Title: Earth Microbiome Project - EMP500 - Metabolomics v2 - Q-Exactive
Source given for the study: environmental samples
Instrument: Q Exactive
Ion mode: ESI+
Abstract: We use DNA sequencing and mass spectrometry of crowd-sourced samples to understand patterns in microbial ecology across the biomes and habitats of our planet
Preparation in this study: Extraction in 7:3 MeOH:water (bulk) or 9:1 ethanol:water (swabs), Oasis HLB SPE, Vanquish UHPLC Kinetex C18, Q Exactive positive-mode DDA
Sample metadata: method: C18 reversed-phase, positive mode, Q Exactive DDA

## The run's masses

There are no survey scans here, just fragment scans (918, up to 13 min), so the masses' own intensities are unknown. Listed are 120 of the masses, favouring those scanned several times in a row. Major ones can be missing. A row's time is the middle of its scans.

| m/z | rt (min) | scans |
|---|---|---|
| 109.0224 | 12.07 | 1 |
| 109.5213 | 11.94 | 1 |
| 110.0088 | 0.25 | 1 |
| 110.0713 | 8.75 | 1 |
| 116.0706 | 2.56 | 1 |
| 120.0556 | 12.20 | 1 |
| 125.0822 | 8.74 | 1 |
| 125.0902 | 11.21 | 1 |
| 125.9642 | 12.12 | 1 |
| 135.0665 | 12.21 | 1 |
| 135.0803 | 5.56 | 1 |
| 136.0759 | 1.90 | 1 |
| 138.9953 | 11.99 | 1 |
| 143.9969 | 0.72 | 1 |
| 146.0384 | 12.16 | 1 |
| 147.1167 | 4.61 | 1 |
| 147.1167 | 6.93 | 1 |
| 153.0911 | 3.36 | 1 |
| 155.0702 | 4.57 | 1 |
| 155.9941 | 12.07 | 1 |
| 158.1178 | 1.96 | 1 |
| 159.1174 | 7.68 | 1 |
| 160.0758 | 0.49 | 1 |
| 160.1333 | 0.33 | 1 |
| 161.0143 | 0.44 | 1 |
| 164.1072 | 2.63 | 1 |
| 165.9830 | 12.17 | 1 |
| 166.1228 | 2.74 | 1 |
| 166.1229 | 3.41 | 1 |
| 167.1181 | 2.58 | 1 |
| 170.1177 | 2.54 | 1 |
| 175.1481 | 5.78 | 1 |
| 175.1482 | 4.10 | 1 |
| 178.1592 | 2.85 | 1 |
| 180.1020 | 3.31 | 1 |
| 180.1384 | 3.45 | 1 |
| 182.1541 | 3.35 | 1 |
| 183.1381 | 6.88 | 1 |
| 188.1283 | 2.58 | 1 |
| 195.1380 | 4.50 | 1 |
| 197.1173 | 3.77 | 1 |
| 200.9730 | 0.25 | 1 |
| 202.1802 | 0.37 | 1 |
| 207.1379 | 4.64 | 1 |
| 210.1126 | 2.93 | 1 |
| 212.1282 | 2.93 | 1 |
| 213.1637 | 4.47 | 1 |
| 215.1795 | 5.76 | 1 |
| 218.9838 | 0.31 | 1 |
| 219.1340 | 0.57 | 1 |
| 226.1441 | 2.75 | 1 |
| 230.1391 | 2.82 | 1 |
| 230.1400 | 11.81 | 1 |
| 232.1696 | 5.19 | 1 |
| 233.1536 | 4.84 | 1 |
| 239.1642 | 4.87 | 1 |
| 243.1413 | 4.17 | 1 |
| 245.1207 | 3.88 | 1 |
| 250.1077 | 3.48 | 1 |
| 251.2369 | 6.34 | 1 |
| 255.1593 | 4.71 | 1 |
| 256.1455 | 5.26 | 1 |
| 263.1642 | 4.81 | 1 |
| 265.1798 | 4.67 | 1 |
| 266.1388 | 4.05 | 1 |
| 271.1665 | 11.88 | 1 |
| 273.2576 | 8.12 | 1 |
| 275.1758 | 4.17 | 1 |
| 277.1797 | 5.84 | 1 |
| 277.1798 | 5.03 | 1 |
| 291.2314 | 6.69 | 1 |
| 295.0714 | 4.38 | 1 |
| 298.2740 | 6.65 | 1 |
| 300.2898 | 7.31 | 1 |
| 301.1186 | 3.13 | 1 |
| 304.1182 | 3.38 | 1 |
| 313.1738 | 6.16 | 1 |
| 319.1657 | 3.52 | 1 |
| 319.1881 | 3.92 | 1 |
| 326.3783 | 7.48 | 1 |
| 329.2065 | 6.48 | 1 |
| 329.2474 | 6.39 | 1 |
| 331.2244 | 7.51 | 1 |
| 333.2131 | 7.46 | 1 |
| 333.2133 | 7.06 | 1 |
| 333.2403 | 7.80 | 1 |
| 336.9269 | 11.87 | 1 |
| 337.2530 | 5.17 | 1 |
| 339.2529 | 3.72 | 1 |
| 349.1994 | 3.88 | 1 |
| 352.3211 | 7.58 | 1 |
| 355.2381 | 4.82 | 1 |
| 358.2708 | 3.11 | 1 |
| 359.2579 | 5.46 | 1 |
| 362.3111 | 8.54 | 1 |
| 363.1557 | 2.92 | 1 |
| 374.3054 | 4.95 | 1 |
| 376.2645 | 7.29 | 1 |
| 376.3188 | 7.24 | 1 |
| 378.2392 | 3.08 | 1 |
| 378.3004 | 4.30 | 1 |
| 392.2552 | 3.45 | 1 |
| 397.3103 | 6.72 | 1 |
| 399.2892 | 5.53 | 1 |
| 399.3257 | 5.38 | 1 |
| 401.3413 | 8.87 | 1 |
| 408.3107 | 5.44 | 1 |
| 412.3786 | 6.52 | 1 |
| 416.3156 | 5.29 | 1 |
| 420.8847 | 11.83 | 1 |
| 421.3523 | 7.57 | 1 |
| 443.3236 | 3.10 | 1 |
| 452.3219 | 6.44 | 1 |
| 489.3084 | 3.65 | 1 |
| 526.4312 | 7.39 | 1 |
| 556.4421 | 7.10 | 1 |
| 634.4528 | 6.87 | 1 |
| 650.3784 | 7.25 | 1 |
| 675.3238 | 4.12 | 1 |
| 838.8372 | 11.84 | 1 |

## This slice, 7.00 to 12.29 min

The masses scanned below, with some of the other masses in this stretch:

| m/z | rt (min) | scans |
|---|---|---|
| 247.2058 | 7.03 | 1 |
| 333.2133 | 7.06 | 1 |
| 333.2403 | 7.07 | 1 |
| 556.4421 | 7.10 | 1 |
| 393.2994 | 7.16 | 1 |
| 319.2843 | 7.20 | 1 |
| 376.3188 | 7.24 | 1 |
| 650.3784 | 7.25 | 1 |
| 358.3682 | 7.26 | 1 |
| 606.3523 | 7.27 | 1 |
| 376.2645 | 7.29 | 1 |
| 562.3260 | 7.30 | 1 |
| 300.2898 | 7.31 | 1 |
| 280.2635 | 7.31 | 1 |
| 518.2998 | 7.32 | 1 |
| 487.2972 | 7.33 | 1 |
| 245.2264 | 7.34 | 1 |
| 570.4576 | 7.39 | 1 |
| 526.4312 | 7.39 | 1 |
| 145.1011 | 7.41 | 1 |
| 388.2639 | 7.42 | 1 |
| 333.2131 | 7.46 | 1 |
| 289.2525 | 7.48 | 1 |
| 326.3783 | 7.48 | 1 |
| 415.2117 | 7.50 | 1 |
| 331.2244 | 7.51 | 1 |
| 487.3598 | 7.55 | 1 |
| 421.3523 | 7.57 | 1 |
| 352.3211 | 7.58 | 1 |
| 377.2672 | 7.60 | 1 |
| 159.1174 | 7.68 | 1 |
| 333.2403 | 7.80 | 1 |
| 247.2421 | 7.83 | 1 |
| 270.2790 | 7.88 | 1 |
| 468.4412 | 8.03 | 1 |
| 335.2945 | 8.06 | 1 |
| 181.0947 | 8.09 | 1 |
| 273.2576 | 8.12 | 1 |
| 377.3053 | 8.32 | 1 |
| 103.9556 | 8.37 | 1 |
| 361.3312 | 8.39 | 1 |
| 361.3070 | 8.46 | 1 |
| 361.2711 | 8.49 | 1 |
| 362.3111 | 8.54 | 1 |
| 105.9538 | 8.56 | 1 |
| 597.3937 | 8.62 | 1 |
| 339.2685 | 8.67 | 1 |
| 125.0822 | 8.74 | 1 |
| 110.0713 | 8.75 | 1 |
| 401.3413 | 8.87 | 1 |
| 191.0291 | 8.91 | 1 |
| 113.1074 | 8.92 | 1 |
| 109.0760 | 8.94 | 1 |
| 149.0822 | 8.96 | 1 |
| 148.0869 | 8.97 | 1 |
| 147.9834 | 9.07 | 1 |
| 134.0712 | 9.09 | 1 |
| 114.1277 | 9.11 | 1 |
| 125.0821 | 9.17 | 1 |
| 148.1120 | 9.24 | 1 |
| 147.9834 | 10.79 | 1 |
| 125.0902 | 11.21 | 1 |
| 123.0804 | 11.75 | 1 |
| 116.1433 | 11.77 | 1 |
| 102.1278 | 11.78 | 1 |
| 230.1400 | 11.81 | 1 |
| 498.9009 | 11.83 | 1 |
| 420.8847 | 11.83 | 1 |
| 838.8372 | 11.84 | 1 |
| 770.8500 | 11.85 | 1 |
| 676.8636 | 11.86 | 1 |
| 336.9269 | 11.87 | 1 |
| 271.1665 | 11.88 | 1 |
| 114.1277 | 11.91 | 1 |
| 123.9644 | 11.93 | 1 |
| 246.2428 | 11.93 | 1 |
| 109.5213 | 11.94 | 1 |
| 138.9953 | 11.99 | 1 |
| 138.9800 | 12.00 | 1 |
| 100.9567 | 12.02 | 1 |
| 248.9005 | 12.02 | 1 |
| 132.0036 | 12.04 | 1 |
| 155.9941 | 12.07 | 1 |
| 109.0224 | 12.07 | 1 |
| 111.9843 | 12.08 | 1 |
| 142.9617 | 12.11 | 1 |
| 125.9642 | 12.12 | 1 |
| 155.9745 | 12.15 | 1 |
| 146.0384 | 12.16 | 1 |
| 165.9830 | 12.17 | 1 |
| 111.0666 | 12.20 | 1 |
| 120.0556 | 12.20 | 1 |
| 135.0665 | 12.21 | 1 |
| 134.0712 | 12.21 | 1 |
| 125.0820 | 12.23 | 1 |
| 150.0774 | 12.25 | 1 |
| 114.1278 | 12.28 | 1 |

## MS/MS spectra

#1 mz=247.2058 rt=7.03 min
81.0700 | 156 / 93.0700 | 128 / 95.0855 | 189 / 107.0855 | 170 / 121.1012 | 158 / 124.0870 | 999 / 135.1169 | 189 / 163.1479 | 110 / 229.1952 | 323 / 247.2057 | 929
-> Ion formula C17H27O+; adduct and structure open.
Assigned peaks: 247.2057 = precursor | 229.1952 = C17H25+ | 163.1479 = C12H19+ | 135.1169 = C10H15+ | 121.1012 = C9H13+ | 107.0855 = C8H11+ | 95.0855 = C7H11+ | 93.0700 = C7H9+ | 81.0700 = C6H9+

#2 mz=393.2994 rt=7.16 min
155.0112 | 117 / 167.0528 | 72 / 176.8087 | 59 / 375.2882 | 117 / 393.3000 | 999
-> Ion formula probably C24H41O4+. A better scan would help confirm this.

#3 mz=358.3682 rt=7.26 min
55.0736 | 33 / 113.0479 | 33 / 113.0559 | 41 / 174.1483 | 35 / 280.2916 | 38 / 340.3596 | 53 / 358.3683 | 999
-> Ion formula C22H48NO2+; adduct and structure open. A better scan would help confirm this.

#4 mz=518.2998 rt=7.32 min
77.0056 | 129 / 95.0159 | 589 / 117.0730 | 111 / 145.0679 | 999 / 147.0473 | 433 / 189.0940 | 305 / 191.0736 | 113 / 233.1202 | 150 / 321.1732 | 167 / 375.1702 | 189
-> No confident formula. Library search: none.

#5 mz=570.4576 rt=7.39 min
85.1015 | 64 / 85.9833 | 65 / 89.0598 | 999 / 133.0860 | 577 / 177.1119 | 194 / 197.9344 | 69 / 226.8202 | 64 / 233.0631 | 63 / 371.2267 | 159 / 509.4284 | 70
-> C29H64NO9+; most likely C29H60O9 as [M+NH4]+. No structure assigned.
Assigned peaks: 371.2267 = C16H35O9+ | 177.1119 = C8H17O4+ | 133.0860 = C6H13O3+ | 89.0598 = C4H9O2+ | 85.1015 = C6H13+
Candidates for C29H60O9 [M+NH4]+, with the chance of each: CCCCCCCCCCCC(C)OCCOCCOCCOCCOCCOCCOCCOCCO (26%) | CCCCCCCCCCCCCOCCOCCOCCOCCOCCOCCOCCOCCO (14%) | CCCCCCCCCCC(CC)OCCOCCOCCOCCOCCOCCOCCOCCO (in silico) (4%) | CCCCCCC(CCCCCC)OCCOCCOCCOCCOCCOCCOCCOCCO (in silico) (3%) | something else (53%)

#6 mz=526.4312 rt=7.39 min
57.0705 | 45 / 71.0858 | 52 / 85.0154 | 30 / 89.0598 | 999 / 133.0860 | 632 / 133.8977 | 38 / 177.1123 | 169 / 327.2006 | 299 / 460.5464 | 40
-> C27H60NO8+; most likely C27H56O8 as [M+NH4]+. No structure assigned.
Assigned peaks: 327.2006 = C14H31O8+ | 71.0858 = C5H11+ | 57.0705 = C4H9+
Candidates for C27H56O8 [M+NH4]+, with the chance of each: CCCCCCCCCCCCCOCCOCCOCCOCCOCCOCCOCCO (19%) | CCCCCCCCCCCC(C)OCCOCCOCCOCCOCCOCCOCCO (in silico) (10%) | something else (71%)

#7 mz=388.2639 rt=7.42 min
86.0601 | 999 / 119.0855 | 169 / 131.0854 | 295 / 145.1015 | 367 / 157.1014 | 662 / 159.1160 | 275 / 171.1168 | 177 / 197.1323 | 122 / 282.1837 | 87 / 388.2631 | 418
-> Ion formula C27H34NO+; adduct and structure open.
Assigned peaks: 388.2631 = precursor | 197.1323 = C15H17+ | 171.1168 = C13H15+ | 159.1160 = C12H15+ | 157.1014 = C12H13+ | 145.1015 = C11H13+ | 131.0854 = C10H11+ | 119.0855 = C9H11+ | 86.0601 = C4H8NO+

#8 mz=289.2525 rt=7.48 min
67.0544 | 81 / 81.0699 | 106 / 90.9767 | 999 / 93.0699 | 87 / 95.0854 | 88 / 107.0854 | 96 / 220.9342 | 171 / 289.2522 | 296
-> Ion formula probably C20H33O+. Much of the strong signal is not assigned to this ion.

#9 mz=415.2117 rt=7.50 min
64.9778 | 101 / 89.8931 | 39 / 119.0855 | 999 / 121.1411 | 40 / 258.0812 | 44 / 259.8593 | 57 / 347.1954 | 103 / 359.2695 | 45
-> Ion formula probably C24H31O6+.
Assigned peaks: 119.0855 = C9H11+

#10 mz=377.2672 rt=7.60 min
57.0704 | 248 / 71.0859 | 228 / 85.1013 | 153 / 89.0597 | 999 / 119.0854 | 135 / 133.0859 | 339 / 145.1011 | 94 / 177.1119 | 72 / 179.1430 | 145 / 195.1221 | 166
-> Low-mass fragments fit 145.1011 C11H13+, 133.0859 C6H13O3+, 119.0854 C9H11+, 89.0597 C4H9O2+, 85.1013 C6H13+, 71.0859 C5H11+, 57.0704 C4H9+. Often a marker: 133.0859 (polyethylene glycol unit), 89.0597 (polyethylene glycol unit); isomers are possible. No confident formula. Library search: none.

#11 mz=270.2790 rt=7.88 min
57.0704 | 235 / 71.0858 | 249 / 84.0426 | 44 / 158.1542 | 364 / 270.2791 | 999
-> C17H36NO+; most likely C17H35NO as [M+H]+. No structure assigned.
Assigned peaks: 270.2791 = precursor | 158.1542 = C9H20NO+ | 71.0858 = C5H11+ | 57.0704 = C4H9+
Candidates for C17H35NO [M+H]+, with the chance of each: N,N-bis(2-ethylhexyl)formamide, CCCCC(CC)CN(C=O)CC(CC)CCCC (28%) | N,N-dioctylformamide, CCCCCCCCN(C=O)CCCCCCCC (6%) | N-octylnonanamide, CCCCCCCCNC(=O)CCCCCCCC (4%) | something else (62%)

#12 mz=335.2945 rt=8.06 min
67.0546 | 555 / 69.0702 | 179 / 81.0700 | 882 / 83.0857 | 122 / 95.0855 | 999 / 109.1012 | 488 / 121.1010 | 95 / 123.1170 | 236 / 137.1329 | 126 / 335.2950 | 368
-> Ion formula C22H39O2+; adduct and structure open.
Assigned peaks: 335.2950 = precursor | 137.1329 = C10H17+ | 123.1170 = C9H15+ | 121.1010 = C9H13+ | 109.1012 = C8H13+ | 95.0855 = C7H11+ | 83.0857 = C6H11+ | 81.0700 = C6H9+ | 69.0702 = C5H9+ | 67.0546 = C5H7+

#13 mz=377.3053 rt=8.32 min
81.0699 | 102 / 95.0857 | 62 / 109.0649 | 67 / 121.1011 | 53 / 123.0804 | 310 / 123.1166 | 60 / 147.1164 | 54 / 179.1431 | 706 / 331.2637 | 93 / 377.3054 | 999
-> Ion formula probably C24H41O3+.
Assigned peaks: 377.3054 = precursor | 331.2637 = C22H35O2+ | 179.1431 = C12H19O+ | 147.1164 = C11H15+ | 123.1166 = C9H15+ | 123.0804 = C8H11O+ | 121.1011 = C9H13+ | 109.0649 = C7H9O+ | 95.0857 = C7H11+ | 81.0699 = C6H9+

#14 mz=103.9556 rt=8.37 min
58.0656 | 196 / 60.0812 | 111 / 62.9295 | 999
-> No confident formula. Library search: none.

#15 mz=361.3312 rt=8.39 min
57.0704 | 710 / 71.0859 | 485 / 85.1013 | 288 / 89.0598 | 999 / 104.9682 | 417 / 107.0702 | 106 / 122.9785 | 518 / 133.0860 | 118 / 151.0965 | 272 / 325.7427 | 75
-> [M+H]+ of C21H44O4; a weak lead is 2-[2-(2-pentadecoxyethoxy)ethoxy]ethanol, CCCCCCCCCCCCCCCOCCOCCOCCO or something close to it. Class: Organooxygen compounds.
Assigned peaks: 151.0965 = C6H15O4+ | 107.0702 = C4H11O3+ | 85.1013 = C6H13+ | 71.0859 = C5H11+ | 57.0704 = C4H9+

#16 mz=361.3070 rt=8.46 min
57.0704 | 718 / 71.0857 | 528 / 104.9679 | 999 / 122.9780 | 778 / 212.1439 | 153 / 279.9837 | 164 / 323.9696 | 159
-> Low-mass fragments fit 71.0857 C5H11+, 57.0704 C4H9+. No confident formula. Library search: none.

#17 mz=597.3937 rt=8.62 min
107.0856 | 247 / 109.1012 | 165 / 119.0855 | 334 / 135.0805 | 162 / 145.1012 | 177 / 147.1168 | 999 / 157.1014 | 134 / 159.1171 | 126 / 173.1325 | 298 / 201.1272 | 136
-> Ion formula C40H53O4+; adduct and structure open.
Assigned peaks: 201.1272 = C14H17O+ | 173.1325 = C13H17+ | 159.1171 = C12H15+ | 157.1014 = C12H13+ | 147.1168 = C11H15+ | 145.1012 = C11H13+ | 135.0805 = C9H11O+ | 119.0855 = C9H11+ | 109.1012 = C8H13+ | 107.0856 = C8H11+

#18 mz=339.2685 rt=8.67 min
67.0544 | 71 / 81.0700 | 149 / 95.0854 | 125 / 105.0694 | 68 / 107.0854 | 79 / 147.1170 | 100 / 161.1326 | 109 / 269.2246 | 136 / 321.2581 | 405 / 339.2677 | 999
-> Ion formula probably C24H35O+.
Assigned peaks: 339.2677 = precursor | 321.2581 = C24H33+ | 161.1326 = C12H17+ | 147.1170 = C11H15+ | 107.0854 = C8H11+ | 105.0694 = C8H9+ | 95.0854 = C7H11+ | 81.0700 = C6H9+ | 67.0544 = C5H7+

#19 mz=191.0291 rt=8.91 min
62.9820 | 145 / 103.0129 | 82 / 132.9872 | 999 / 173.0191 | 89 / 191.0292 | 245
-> Likely inorganic or metal-containing ion.

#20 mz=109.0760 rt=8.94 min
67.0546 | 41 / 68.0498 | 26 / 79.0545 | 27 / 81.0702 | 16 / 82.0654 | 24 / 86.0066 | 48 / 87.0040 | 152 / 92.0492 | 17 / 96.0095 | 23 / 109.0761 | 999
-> C6H9N2+; most likely C6H8N2 as [M+H]+. No structure assigned.

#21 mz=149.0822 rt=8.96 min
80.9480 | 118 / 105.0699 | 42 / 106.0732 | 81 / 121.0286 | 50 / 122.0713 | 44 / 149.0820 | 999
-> Ion formula C7H9N4+; adduct and structure open. A better scan would help confirm this.

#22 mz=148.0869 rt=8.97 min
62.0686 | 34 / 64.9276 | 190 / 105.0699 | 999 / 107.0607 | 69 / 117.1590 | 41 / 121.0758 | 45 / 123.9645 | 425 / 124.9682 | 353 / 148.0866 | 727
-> C8H10N3+; most likely C8H9N3 as [M+H]+. No structure assigned.

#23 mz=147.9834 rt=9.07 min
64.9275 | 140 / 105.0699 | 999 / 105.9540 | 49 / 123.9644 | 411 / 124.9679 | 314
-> Likely inorganic or metal-containing ion.

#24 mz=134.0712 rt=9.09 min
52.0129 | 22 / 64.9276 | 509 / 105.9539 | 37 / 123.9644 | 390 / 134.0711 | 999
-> Ion formula C7H8N3+; adduct and structure open.

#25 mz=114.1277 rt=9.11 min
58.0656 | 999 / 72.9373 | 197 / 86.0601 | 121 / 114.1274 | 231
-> C7H16N+; most likely C7H15N as [M+H]+. No structure assigned.
Assigned peaks: 114.1274 = precursor | 58.0656 = C3H8N+

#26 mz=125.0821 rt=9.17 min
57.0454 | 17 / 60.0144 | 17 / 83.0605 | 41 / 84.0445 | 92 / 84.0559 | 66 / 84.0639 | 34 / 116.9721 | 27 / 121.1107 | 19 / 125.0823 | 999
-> Low-mass fragments fit 84.0559 C3H6N3+, 84.0445 C4H6NO+, 83.0605 C4H7N2+. Often a marker: 84.0445 (glutamate or glutamine fragment); isomers are possible. No confident formula. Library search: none.

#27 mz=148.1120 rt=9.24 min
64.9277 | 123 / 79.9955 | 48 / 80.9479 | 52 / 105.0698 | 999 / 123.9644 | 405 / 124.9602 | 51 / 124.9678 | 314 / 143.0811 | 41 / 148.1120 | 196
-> Ion formula C10H14N+; adduct and structure open.
Assigned peaks: 148.1120 = precursor | 105.0698 = C8H9+

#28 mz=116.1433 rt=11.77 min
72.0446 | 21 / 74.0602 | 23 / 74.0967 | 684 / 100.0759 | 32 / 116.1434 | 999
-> C7H18N+; most likely C7H17N as [M+H]+. No structure assigned.
Assigned peaks: 116.1434 = precursor | 74.0967 = C4H12N+

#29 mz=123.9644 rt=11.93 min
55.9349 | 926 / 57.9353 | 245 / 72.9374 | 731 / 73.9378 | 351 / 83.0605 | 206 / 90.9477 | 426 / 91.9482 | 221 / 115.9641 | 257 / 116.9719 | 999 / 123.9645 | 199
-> Likely inorganic or metal-containing ion.

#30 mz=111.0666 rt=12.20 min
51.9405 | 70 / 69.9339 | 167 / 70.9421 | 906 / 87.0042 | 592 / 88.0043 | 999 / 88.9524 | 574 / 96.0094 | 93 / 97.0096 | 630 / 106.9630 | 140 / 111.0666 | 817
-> Ion formula probably C4H7N4+. Much of the strong signal is not assigned to this ion.

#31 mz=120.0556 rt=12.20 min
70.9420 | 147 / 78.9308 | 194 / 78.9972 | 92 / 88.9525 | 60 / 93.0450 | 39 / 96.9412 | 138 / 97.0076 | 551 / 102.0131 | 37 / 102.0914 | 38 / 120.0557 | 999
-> Ion formula probably C6H6N3+. This spectrum alone may not be enough to confirm it.

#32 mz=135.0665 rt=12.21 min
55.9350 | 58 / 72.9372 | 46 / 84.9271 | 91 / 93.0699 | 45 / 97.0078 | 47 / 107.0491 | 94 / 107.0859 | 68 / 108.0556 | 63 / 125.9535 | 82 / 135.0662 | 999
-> Ion formula probably C6H7N4+. A better scan would help confirm this.

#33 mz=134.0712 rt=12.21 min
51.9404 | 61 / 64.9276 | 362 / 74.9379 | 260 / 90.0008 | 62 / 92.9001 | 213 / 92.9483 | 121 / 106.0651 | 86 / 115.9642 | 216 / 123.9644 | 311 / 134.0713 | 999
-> Likely inorganic or metal-containing ion.

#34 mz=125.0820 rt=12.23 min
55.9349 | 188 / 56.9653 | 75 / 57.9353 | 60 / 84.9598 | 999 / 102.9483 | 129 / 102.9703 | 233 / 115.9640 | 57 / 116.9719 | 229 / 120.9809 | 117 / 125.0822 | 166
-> Likely inorganic or metal-containing ion. A better scan would help confirm this.

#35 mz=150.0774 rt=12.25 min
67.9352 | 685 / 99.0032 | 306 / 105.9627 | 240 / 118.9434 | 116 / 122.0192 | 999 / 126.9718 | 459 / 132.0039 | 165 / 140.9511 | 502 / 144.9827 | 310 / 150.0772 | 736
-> Likely inorganic or metal-containing ion. A better scan would help confirm this.

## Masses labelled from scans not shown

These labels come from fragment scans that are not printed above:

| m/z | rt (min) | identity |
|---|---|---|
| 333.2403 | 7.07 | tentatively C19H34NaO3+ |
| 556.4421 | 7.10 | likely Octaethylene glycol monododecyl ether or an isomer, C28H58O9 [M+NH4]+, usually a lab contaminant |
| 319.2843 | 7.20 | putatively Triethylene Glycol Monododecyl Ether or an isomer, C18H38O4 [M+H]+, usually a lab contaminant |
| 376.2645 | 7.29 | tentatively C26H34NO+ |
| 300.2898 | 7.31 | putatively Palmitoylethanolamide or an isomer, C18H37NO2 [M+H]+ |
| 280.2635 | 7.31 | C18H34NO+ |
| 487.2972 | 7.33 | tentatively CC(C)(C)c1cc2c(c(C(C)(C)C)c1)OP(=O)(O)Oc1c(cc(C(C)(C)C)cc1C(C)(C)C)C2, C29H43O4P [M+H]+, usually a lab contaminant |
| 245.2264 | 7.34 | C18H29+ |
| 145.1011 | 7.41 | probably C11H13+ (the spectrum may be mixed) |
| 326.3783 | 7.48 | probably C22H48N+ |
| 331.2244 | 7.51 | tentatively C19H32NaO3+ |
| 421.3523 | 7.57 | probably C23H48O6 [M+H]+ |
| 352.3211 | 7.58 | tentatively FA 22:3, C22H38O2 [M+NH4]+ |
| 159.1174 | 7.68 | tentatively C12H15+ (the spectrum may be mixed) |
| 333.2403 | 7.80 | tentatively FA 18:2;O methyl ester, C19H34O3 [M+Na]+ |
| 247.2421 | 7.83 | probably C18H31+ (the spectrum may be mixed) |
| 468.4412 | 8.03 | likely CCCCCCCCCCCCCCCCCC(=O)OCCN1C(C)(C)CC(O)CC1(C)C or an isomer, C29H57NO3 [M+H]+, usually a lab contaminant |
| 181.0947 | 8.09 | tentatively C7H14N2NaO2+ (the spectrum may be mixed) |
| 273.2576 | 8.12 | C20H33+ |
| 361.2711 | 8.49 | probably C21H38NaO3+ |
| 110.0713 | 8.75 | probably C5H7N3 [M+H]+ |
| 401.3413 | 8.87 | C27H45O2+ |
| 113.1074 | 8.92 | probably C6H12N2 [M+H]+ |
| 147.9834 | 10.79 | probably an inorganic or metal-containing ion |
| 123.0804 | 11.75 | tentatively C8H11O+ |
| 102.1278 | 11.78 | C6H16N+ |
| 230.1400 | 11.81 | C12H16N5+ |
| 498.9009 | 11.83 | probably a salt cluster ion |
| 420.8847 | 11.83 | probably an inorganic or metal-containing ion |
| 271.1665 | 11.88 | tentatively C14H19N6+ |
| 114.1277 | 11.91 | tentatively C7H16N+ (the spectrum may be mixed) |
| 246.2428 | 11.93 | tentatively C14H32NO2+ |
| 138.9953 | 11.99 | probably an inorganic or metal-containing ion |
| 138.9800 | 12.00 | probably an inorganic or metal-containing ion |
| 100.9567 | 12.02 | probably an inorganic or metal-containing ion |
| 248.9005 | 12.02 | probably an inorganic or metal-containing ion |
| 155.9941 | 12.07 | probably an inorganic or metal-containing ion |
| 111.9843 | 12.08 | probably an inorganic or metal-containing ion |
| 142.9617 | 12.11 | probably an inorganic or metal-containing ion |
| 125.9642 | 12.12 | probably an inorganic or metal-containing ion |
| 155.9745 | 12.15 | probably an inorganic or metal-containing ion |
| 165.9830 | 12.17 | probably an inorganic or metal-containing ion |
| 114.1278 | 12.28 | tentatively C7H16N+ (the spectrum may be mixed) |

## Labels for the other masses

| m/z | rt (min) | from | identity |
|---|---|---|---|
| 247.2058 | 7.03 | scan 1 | C17H27O+ |
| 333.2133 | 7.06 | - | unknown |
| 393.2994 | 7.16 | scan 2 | tentatively C24H41O4+ |
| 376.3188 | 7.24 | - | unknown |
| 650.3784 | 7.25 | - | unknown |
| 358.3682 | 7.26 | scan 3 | probably C22H48NO2+ |
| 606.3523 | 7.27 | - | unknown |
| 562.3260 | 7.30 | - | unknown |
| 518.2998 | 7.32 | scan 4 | unknown |
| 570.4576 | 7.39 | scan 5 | probably C29H60O9 [M+NH4]+ |
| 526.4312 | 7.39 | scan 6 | probably C27H56O8 [M+NH4]+ |
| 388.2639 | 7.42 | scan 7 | C27H34NO+ |
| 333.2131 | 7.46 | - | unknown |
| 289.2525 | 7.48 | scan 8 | tentatively C20H33O+ (the spectrum may be mixed) |
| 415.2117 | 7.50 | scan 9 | tentatively C24H31O6+ |
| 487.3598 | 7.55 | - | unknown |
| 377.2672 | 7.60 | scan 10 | unknown |
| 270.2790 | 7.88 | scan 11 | probably C17H35NO [M+H]+ |
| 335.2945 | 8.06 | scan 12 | C22H39O2+ |
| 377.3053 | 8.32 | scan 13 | tentatively C24H41O3+ |
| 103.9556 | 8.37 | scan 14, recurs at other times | unknown (perhaps background, or a peak's tail) |
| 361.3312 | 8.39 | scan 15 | tentatively 2-[2-(2-pentadecoxyethoxy)ethoxy]ethanol or an isomer, C21H44O4 [M+H]+, usually a lab contaminant |
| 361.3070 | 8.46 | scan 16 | unknown |
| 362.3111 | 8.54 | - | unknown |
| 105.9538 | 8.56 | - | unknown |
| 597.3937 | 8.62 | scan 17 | C40H53O4+ |
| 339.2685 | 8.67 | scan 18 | tentatively C24H35O+ |
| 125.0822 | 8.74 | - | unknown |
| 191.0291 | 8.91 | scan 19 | probably an inorganic or metal-containing ion |
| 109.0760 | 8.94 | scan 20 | probably C6H8N2 [M+H]+ |
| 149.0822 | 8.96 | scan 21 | probably C7H9N4+ |
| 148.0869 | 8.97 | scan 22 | probably C8H9N3 [M+H]+ |
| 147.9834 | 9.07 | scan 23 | probably an inorganic or metal-containing ion |
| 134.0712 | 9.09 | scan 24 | probably C7H8N3+ |
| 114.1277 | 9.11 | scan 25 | probably C7H15N [M+H]+ |
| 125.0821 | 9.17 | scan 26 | unknown |
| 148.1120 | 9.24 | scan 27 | C10H14N+ |
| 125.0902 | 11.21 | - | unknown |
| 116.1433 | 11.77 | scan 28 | probably C7H17N [M+H]+ |
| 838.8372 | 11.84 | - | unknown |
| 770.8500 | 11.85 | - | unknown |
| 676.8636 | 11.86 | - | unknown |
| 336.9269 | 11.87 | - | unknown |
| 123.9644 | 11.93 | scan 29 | probably an inorganic or metal-containing ion |
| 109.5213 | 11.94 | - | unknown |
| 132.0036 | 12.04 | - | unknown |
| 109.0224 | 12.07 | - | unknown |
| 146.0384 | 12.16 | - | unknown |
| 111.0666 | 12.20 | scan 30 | tentatively C4H7N4+ (the spectrum may be mixed) |
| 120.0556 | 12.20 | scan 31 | tentatively C6H6N3+ |
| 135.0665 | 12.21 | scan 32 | tentatively C6H7N4+ |
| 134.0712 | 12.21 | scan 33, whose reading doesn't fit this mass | unknown |
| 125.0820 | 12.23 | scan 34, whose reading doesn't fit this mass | unknown |
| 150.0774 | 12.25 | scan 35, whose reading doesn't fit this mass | unknown |